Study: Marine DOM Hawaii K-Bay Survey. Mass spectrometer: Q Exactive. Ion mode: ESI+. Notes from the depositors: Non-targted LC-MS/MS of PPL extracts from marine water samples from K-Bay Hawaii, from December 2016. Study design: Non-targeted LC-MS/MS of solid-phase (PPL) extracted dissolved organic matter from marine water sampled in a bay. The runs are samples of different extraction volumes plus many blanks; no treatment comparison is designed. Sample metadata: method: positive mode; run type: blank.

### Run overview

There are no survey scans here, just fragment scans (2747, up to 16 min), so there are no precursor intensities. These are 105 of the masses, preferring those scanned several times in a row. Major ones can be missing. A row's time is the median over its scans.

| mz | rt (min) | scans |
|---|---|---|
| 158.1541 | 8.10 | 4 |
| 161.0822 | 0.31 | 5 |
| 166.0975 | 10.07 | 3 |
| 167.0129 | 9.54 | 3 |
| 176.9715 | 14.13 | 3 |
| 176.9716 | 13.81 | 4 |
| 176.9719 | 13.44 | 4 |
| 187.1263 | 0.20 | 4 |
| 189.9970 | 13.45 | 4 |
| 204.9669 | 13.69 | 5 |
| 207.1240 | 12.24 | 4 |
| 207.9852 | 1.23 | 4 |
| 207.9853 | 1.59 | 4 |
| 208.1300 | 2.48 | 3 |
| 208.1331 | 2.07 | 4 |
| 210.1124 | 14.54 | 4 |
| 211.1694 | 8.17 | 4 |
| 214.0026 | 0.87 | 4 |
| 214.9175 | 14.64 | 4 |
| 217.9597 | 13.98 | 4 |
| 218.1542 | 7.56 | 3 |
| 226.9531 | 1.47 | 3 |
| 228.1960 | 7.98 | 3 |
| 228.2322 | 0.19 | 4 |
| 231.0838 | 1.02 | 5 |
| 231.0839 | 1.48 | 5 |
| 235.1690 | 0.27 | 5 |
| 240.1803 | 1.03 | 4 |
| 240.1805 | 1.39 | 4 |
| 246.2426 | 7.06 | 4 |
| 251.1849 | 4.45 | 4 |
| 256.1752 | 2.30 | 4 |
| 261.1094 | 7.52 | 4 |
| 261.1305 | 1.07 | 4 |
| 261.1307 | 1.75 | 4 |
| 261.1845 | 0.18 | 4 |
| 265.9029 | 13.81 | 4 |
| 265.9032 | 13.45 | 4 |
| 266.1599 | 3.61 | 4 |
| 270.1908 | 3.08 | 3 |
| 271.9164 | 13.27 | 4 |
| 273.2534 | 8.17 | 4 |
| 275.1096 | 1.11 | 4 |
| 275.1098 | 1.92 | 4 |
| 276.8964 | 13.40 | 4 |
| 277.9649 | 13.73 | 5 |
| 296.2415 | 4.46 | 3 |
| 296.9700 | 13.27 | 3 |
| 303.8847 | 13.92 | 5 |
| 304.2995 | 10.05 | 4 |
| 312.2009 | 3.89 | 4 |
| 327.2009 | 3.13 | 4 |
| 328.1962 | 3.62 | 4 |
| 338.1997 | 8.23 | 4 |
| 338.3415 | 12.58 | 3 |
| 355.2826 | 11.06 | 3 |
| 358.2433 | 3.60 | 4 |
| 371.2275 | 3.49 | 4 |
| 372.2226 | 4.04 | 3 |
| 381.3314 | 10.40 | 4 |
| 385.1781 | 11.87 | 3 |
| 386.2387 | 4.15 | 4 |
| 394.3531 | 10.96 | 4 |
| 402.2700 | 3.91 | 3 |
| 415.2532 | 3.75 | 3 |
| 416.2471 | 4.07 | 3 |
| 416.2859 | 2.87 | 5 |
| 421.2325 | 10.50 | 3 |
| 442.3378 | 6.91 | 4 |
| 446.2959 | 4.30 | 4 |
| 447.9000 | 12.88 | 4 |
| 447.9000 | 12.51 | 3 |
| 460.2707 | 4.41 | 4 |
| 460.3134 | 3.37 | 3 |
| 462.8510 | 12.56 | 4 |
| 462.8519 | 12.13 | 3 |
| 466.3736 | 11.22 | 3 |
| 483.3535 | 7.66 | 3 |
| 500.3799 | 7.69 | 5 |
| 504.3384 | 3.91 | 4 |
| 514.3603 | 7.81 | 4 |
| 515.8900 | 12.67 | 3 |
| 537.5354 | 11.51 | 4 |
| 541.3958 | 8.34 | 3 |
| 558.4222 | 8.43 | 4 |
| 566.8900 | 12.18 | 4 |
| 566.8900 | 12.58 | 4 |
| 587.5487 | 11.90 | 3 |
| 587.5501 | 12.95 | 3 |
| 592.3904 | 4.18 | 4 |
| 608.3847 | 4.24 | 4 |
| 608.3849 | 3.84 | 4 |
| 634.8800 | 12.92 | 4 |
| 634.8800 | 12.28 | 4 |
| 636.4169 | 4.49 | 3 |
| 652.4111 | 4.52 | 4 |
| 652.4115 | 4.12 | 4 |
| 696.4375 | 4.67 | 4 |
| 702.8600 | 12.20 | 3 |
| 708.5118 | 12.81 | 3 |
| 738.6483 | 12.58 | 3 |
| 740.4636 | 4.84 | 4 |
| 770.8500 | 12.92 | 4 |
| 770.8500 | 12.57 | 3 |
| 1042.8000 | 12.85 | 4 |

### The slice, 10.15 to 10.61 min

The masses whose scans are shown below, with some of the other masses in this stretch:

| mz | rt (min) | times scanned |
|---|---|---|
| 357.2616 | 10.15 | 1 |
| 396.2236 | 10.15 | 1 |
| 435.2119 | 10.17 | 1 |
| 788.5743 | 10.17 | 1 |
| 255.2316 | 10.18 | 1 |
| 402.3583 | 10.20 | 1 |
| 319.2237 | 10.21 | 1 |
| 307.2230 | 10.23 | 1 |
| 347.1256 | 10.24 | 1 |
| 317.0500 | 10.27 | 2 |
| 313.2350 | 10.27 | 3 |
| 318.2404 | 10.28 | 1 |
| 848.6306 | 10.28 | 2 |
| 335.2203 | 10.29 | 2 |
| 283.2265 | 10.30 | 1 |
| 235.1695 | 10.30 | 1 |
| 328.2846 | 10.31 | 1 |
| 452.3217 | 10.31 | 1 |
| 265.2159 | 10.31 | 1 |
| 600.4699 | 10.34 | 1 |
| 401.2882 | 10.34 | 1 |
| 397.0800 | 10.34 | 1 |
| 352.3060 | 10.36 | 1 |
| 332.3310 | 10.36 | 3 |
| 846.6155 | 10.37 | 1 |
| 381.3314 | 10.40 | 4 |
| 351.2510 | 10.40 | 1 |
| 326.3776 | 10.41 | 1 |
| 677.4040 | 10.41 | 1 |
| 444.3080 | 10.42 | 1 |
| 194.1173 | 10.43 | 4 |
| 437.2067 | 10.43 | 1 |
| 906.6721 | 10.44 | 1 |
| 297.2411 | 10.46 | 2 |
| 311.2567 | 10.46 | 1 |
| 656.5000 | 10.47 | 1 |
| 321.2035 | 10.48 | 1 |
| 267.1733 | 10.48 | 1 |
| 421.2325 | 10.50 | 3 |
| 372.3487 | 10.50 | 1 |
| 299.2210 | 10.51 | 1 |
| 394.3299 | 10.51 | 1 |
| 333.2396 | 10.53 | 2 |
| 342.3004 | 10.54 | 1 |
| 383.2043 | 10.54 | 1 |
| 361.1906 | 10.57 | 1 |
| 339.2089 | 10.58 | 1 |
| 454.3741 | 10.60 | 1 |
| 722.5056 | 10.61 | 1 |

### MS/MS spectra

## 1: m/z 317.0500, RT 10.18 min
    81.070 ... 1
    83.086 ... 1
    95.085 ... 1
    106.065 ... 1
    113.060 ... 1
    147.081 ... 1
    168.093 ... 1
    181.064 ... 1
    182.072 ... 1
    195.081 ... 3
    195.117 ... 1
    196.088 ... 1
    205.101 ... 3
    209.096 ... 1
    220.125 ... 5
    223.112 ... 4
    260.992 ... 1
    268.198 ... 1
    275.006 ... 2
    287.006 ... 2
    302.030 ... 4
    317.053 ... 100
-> Low-mass fragments fit 106.065 C7H8N+, 95.085 C7H11+, 83.086 C6H11+, 81.070 C6H9+.

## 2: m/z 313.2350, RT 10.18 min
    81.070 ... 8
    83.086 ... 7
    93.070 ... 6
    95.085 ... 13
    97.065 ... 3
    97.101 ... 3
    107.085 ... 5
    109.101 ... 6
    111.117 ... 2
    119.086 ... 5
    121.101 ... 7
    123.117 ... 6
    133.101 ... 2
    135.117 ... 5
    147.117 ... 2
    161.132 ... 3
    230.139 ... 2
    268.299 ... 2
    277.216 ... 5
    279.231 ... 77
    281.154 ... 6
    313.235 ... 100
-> Composition C16H34NaO4+; not identified further. This ion alone may not settle the call.

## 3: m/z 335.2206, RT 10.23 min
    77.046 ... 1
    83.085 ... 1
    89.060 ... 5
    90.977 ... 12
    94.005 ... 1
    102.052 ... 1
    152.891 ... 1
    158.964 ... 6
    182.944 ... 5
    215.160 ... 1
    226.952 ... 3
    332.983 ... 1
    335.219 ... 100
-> Ion formula probably C18H32NaO4+. A better scan would help confirm this.

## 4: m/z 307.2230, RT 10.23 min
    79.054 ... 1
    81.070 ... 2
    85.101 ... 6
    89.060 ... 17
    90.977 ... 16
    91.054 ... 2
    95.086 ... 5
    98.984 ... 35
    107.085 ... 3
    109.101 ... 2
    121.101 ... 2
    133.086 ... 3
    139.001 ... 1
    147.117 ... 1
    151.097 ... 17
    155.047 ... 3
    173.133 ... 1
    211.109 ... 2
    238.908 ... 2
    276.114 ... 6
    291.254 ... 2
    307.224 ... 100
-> Ion formula probably C17H32NaO3+. This ion alone may not settle the call.

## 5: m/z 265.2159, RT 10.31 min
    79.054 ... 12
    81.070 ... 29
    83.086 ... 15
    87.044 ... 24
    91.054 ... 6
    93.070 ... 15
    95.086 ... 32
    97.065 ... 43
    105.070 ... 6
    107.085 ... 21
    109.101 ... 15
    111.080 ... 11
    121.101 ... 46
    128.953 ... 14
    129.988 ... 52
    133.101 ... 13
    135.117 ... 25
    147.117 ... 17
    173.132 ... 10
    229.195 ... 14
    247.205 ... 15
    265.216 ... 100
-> Composition C17H29O2+; not identified further.
Fragment ions: 79.054: C6H7+ | 81.070: C6H9+ | 83.086: C6H11+ | 87.044: C4H7O2+ | 91.054: C7H7+ | 93.070: C7H9+ | 95.086: C7H11+ | 97.065: C6H9O+ | 105.070: C8H9+ | 107.085: C8H11+ | 109.101: C8H13+ | 111.080: C7H11O+ | 121.101: C9H13+ | 133.101: C10H13+ | 135.117: C10H15+ | 147.117: C11H15+ | 229.195: C17H25+ loss of 2 H2O | 247.205: C17H27O+ loss of H2O | 265.216: precursor

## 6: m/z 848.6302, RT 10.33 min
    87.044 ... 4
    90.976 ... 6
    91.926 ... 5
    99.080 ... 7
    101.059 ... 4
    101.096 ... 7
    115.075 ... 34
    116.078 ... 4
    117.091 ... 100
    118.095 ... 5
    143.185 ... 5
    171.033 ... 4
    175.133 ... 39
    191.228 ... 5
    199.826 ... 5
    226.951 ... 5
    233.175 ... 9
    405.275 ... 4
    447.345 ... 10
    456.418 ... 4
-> Likely CC(O)COC(C)COC(C)COC(C)COC(C)COC(C)COC(C)COC(C)COC(C)COC(C)COC(C)COC(C)COC(C)COC(C)CO (C42H86O15, [M+NH4]+). Class: Organooxygen compounds.
Fragment ions: 87.044: C4H7O2+ | 99.080: C6H11O+ | 101.059: C5H9O2+ | 101.096: C6H13O+ | 115.075: C6H11O2+ | 117.091: C6H13O2+ | 175.133: C9H19O3+ | 233.175: C12H25O4+ | 447.345: C28H47O4+
Chance of each structure for C42H86O15 [M+NH4]+: CC(O)COC(C)COC(C)COC(C)COC(C)COC(C)COC(C)COC(C)COC(C)COC(C)COC(C)COC(C)COC(C)COC(C)CO, p=0.76 | something else, p=0.24

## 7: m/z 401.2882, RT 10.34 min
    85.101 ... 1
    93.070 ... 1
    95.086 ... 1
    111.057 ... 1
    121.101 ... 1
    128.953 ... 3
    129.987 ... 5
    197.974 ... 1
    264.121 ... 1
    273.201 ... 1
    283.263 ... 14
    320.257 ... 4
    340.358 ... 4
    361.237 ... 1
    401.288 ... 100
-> Ion formula probably C22H41O6+. A better scan would help confirm this.
Fragment ions: 85.101: C6H13+ | 93.070: C7H9+ | 95.086: C7H11+ | 121.101: C9H13+ | 283.263: C18H35O2+ | 401.288: precursor

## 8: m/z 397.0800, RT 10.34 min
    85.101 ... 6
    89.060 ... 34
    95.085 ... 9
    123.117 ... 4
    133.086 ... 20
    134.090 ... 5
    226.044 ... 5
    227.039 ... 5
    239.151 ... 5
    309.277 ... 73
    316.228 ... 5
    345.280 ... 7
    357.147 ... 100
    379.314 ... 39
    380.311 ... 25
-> Low-mass fragments fit 95.085 C7H11+, 89.060 C4H9O2+, 85.101 C6H13+. Possible markers: 89.060 (polyethylene glycol unit).

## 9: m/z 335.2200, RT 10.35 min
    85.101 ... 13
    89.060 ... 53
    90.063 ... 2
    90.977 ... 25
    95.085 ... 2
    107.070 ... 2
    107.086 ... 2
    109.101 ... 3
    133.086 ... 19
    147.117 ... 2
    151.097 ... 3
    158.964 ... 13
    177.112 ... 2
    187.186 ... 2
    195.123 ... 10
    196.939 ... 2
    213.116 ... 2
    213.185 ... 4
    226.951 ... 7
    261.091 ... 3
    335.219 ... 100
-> Low-mass fragments fit 133.086 C6H13O3+, 109.101 C8H13+, 89.060 C4H9O2+, 85.101 C6H13+. Possible markers: 133.086 (polyethylene glycol unit), 89.060 (polyethylene glycol unit).

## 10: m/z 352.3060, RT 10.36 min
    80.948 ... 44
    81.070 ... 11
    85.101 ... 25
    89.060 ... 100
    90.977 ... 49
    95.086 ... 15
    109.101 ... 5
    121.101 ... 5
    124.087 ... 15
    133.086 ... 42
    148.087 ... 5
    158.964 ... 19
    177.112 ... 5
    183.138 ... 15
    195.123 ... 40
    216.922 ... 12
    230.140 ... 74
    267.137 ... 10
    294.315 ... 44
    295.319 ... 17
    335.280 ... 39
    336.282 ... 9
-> Ion C18H42NO5+, likely [M+NH4]+ of C18H38O5; structure open. Class: Organooxygen compounds.
Fragment ions: 81.070: C6H9+ | 85.101: C6H13+ | 95.086: C7H11+ | 109.101: C8H13+ | 121.101: C9H13+ | 183.138: C11H19O2+ | 195.123: C8H19O5+ | 335.280: C18H39O5+ loss of NH3
Chance of each structure for C18H38O5 [M+NH4]+: 2-[2-[2-(2-decoxyethoxy)ethoxy]ethoxy]ethanol, CCCCCCCCCCOCCOCCOCCOCCO, p=0.12 | 2-[2-[2-[2-(8-methylnonoxy)ethoxy]ethoxy]ethoxy]ethanol, CC(C)CCCCCCCOCCOCCOCCOCCO, p=0.08 | 2-[2-[2-[2-(5-methylnonoxy)ethoxy]ethoxy]ethoxy]ethanol, CCCCC(C)CCCCOCCOCCOCCOCCO, p=0.06 | something else, p=0.74

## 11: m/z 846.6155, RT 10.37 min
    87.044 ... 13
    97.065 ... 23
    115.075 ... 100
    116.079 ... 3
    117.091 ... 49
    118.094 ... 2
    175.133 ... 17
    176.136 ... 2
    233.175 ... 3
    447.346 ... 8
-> Ion formula probably C42H88NO15+.
Fragment ions: 87.044: C4H7O2+ | 97.065: C6H9O+ | 115.075: C6H11O2+ | 117.091: C6H13O2+ | 175.133: C9H19O3+ | 447.346: C28H47O4+
Chance of each structure for C42H84O15 [M+NH4]+: CC(O)COC(C)COC(C)COC(C)COC(C)COC(C)COC(C)COC(C)COC(C)COC(C)COC(C)COC(C)COC(C)COCC1CO1 (in silico), p=0.15 | something else, p=0.85

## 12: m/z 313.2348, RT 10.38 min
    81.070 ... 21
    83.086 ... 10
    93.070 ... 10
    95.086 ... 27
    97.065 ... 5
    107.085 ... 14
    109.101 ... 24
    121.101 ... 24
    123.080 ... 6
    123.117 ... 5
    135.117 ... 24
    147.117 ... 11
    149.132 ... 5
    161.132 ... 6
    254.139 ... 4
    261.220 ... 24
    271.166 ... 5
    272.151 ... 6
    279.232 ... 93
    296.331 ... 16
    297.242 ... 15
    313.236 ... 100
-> Ion C16H34NaO4+, likely [M+Na]+ of C16H34O4; structure open. Class: Organooxygen compounds. This ion alone may not settle the call.
Fragment ions: 81.070: C6H9+ | 83.086: C6H11+ | 93.070: C7H9+ | 95.086: C7H11+ | 97.065: C6H9O+ | 107.085: C8H11+ | 109.101: C8H13+ | 121.101: C9H13+ | 123.080: C8H11O+ | 123.117: C9H15+ | 135.117: C10H15+ | 147.117: C11H15+ | 149.132: C11H17+ | 161.132: C12H17+ | 313.236: precursor

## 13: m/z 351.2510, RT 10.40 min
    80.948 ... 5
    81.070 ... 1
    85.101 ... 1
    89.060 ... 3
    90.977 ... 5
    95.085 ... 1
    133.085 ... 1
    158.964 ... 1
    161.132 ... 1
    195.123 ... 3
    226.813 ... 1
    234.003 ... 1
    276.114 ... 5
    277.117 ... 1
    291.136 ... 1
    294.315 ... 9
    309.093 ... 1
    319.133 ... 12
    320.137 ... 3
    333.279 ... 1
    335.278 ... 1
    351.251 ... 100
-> Ion formula probably C19H36NaO4+. A better scan would help confirm this.

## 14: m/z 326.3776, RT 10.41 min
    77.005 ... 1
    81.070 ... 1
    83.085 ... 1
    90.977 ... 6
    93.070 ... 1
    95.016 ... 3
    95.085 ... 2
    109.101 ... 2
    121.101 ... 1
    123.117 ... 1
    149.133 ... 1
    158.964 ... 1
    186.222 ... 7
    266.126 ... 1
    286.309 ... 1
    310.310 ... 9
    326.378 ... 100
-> Ion formula probably C22H48N+. This spectrum alone may not be enough to confirm it.

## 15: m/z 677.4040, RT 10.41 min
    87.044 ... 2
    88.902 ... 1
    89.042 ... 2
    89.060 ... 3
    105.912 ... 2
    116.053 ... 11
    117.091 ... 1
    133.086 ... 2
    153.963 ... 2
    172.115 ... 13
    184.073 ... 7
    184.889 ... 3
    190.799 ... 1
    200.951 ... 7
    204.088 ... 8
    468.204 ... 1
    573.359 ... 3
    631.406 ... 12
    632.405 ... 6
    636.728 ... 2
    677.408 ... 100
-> Low-mass fragments fit 117.091 C6H13O2+, 89.060 C4H9O2+, 87.044 C4H7O2+. Possible markers: 89.060 (polyethylene glycol unit).

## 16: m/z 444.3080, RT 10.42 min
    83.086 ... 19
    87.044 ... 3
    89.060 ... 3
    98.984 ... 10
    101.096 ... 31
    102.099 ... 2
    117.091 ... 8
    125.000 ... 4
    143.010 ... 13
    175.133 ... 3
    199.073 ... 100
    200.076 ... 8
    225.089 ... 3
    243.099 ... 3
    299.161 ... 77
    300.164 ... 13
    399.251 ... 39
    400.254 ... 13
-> Ion C20H47NO7P+, likely [M+NH4]+ of C20H43O7P; structure open.
Fragment ions: 83.086: C6H11+ | 98.984: H4O4P+ | 101.096: C6H13O+ | 117.091: C6H13O2+ | 143.010: C2H8O5P+ | 199.073: C6H16O5P+ | 299.161: C12H28O6P+ | 399.251: C18H40O7P+ loss of C2H7N
Chance of each structure for C20H43O7P [M+NH4]+: CCCCCCOCCOP(=O)(OCCOCCCC)OCCOCCCC (in silico), p=0.10 | something else, p=0.90

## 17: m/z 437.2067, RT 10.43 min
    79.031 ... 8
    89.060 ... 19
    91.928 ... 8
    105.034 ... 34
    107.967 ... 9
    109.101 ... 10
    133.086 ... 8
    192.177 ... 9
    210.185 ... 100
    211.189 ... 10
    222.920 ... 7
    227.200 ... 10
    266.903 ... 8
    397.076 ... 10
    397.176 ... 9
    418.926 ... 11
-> Low-mass fragments fit 133.086 C6H13O3+, 109.101 C8H13+, 89.060 C4H9O2+. Possible markers: 89.060 (polyethylene glycol unit). Candidate ion formulas, none certain: C25H29N2O5+, score 0.49.

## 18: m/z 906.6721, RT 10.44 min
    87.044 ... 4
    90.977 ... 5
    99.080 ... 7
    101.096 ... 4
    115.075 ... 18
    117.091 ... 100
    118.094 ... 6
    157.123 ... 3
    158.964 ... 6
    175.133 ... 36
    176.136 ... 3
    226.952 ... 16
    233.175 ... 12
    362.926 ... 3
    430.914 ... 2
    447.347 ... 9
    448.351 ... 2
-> Likely CC(O)COC(C)COC(C)COC(C)COC(C)COC(C)COC(C)COC(C)COC(C)COC(C)COC(C)COC(C)COC(C)COC(C)COC(C)CO (C45H92O16, [M+NH4]+). Class: Organooxygen compounds.
Fragment ions: 99.080: C6H11O+ | 101.096: C6H13O+ | 115.075: C6H11O2+ | 117.091: C6H13O2+ | 175.133: C9H19O3+ | 233.175: C12H25O4+ | 447.347: C28H47O4+
Chance of each structure for C45H92O16 [M+NH4]+: CC(O)COC(C)COC(C)COC(C)COC(C)COC(C)COC(C)COC(C)COC(C)COC(C)COC(C)COC(C)COC(C)COC(C)COC(C)CO, p=0.76 | something else, p=0.24

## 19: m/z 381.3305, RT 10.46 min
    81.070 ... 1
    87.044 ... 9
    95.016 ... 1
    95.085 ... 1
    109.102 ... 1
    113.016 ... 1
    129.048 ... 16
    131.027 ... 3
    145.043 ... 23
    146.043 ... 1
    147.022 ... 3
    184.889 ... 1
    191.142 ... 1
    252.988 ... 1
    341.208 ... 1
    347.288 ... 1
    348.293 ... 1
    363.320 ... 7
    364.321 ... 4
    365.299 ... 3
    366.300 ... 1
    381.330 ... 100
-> Neutral losses: H2O to 363.320. Low-mass fragments fit 87.044 C4H7O2+.

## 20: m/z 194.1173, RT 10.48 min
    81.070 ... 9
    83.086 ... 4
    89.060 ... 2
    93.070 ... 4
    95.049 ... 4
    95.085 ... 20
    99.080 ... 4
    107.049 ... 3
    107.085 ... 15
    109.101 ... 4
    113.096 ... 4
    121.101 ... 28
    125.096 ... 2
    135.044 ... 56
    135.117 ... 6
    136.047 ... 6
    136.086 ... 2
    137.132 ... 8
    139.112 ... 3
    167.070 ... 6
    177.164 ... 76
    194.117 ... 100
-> Composition C11H16NO2+; not identified further.
Fragment ions: 81.070: C6H9+ | 83.086: C6H11+ | 93.070: C7H9+ | 95.049: C6H7O+ loss of C5H9NO | 95.085: C7H11+ loss of C4H5NO2 | 99.080: C6H11O+ loss of C5H5NO | 107.049: C7H7O+ loss of C4H9NO | 107.085: C8H11+ loss of C3H5NO2 | 109.101: C8H13+ loss of C3H3NO2 | 113.096: C7H13O+ loss of C4H3NO | 121.101: C9H13+ loss of C2H3NO2 | 135.044: C8H7O2+ loss of C3H9N | 135.117: C10H15+ loss of CHNO2 | 194.117: precursor
Chance of each structure for C11H16NO2 [M]+: (4-carboxyphenyl)methyl-trimethylazanium, C[N+](C)(C)Cc1ccc(C(=O)O)cc1, p=0.09 | C[N+](C)(C)CC(=O)c1ccc(O)cc1 (in silico), p=0.05 | something else, p=0.86

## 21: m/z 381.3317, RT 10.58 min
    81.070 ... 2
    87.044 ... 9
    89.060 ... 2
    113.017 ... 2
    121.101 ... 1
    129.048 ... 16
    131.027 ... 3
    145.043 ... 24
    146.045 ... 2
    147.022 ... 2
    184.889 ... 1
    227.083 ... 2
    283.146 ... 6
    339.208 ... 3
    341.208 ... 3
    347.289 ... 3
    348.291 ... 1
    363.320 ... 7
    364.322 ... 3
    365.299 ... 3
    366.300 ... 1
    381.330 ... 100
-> Low-mass fragments fit 89.060 C4H9O2+, 87.044 C4H7O2+, 81.070 C6H9+.

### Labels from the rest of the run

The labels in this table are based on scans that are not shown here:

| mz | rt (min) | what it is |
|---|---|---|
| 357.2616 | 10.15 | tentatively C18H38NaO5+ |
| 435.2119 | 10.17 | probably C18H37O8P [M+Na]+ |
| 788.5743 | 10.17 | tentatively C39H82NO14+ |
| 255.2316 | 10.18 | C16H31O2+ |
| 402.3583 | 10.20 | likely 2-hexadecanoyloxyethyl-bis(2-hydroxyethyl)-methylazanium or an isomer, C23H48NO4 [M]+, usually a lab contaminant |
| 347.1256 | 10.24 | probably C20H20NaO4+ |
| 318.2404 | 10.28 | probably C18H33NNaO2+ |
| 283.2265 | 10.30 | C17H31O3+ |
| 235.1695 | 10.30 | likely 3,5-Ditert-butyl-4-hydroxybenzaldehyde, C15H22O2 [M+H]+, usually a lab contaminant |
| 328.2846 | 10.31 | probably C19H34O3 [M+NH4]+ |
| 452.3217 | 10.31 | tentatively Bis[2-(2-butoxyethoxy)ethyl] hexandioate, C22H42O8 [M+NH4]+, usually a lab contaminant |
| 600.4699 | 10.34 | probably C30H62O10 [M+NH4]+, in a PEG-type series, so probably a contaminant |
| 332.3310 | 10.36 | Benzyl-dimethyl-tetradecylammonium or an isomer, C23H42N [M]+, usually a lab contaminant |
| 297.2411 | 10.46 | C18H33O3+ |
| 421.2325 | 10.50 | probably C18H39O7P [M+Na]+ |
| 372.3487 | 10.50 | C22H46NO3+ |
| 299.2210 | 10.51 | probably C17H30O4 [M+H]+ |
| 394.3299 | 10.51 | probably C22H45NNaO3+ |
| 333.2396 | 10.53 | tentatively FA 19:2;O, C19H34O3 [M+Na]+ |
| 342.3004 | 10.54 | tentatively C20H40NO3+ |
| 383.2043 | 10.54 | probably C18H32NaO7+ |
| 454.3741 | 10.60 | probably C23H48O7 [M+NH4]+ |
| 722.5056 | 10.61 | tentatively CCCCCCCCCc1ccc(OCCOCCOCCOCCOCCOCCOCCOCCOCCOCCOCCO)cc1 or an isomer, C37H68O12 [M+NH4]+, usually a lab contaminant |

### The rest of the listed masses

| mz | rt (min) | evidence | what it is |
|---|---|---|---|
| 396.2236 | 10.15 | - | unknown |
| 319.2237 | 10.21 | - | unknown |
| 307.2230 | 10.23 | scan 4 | tentatively C17H32NaO3+ |
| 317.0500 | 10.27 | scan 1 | unknown |
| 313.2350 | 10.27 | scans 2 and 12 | probably C16H34O4 [M+Na]+ |
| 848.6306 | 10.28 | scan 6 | likely CC(O)COC(C)COC(C)COC(C)COC(C)COC(C)COC(C)COC(C)COC(C)COC(C)COC(C)COC(C)COC(C)COC(C)CO, C42H86O15 [M+NH4]+, usually a lab contaminant |
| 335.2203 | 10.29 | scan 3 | tentatively C18H32NaO4+ |
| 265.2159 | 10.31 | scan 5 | C17H29O2+ |
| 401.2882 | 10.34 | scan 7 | tentatively C22H41O6+ |
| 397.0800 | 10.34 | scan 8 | unknown |
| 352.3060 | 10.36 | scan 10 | probably C18H38O5 [M+NH4]+ |
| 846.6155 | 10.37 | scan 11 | tentatively C42H88NO15+ |
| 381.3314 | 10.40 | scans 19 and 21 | unknown |
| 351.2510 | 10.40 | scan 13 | tentatively C19H36NaO4+ |
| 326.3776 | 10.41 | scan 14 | tentatively C22H48N+ |
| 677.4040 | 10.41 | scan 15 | unknown |
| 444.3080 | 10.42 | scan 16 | probably C20H43O7P [M+NH4]+ |
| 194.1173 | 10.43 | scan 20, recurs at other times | C11H16NO2+ (perhaps background, or a peak's tail) |
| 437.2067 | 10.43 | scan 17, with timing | probably [M+K]+ of the molecule that gives 421.2325 (C18H39O7P) |
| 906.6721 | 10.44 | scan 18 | likely CC(O)COC(C)COC(C)COC(C)COC(C)COC(C)COC(C)COC(C)COC(C)COC(C)COC(C)COC(C)COC(C)COC(C)COC(C)CO, C45H92O16 [M+NH4]+, usually a lab contaminant |
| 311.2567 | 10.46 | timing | probably [M+H]+ of the molecule that gives 333.2396 (tentatively FA 19:2;O) |
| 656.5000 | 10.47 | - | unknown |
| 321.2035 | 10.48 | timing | probably [M+Na]+ of the molecule that gives 299.2210 (C17H30O4) |
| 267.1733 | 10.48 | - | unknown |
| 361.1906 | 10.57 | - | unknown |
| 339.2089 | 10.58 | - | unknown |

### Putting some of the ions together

- At 10.50 min, 2 masses probably come from one molecule, C18H39O7P: 421.2325 [M+Na]+ and 437.2067 [M+K]+.
- At 10.51 min, 2 masses probably come from one molecule, C17H30O4: 299.2210 [M+H]+ and 321.2035 [M+Na]+.
- At 10.53 min, 2 masses probably come from one molecule, tentatively FA 19:2;O (C19H34O3): 333.2396 [M+Na]+ and 311.2567 [M+H]+.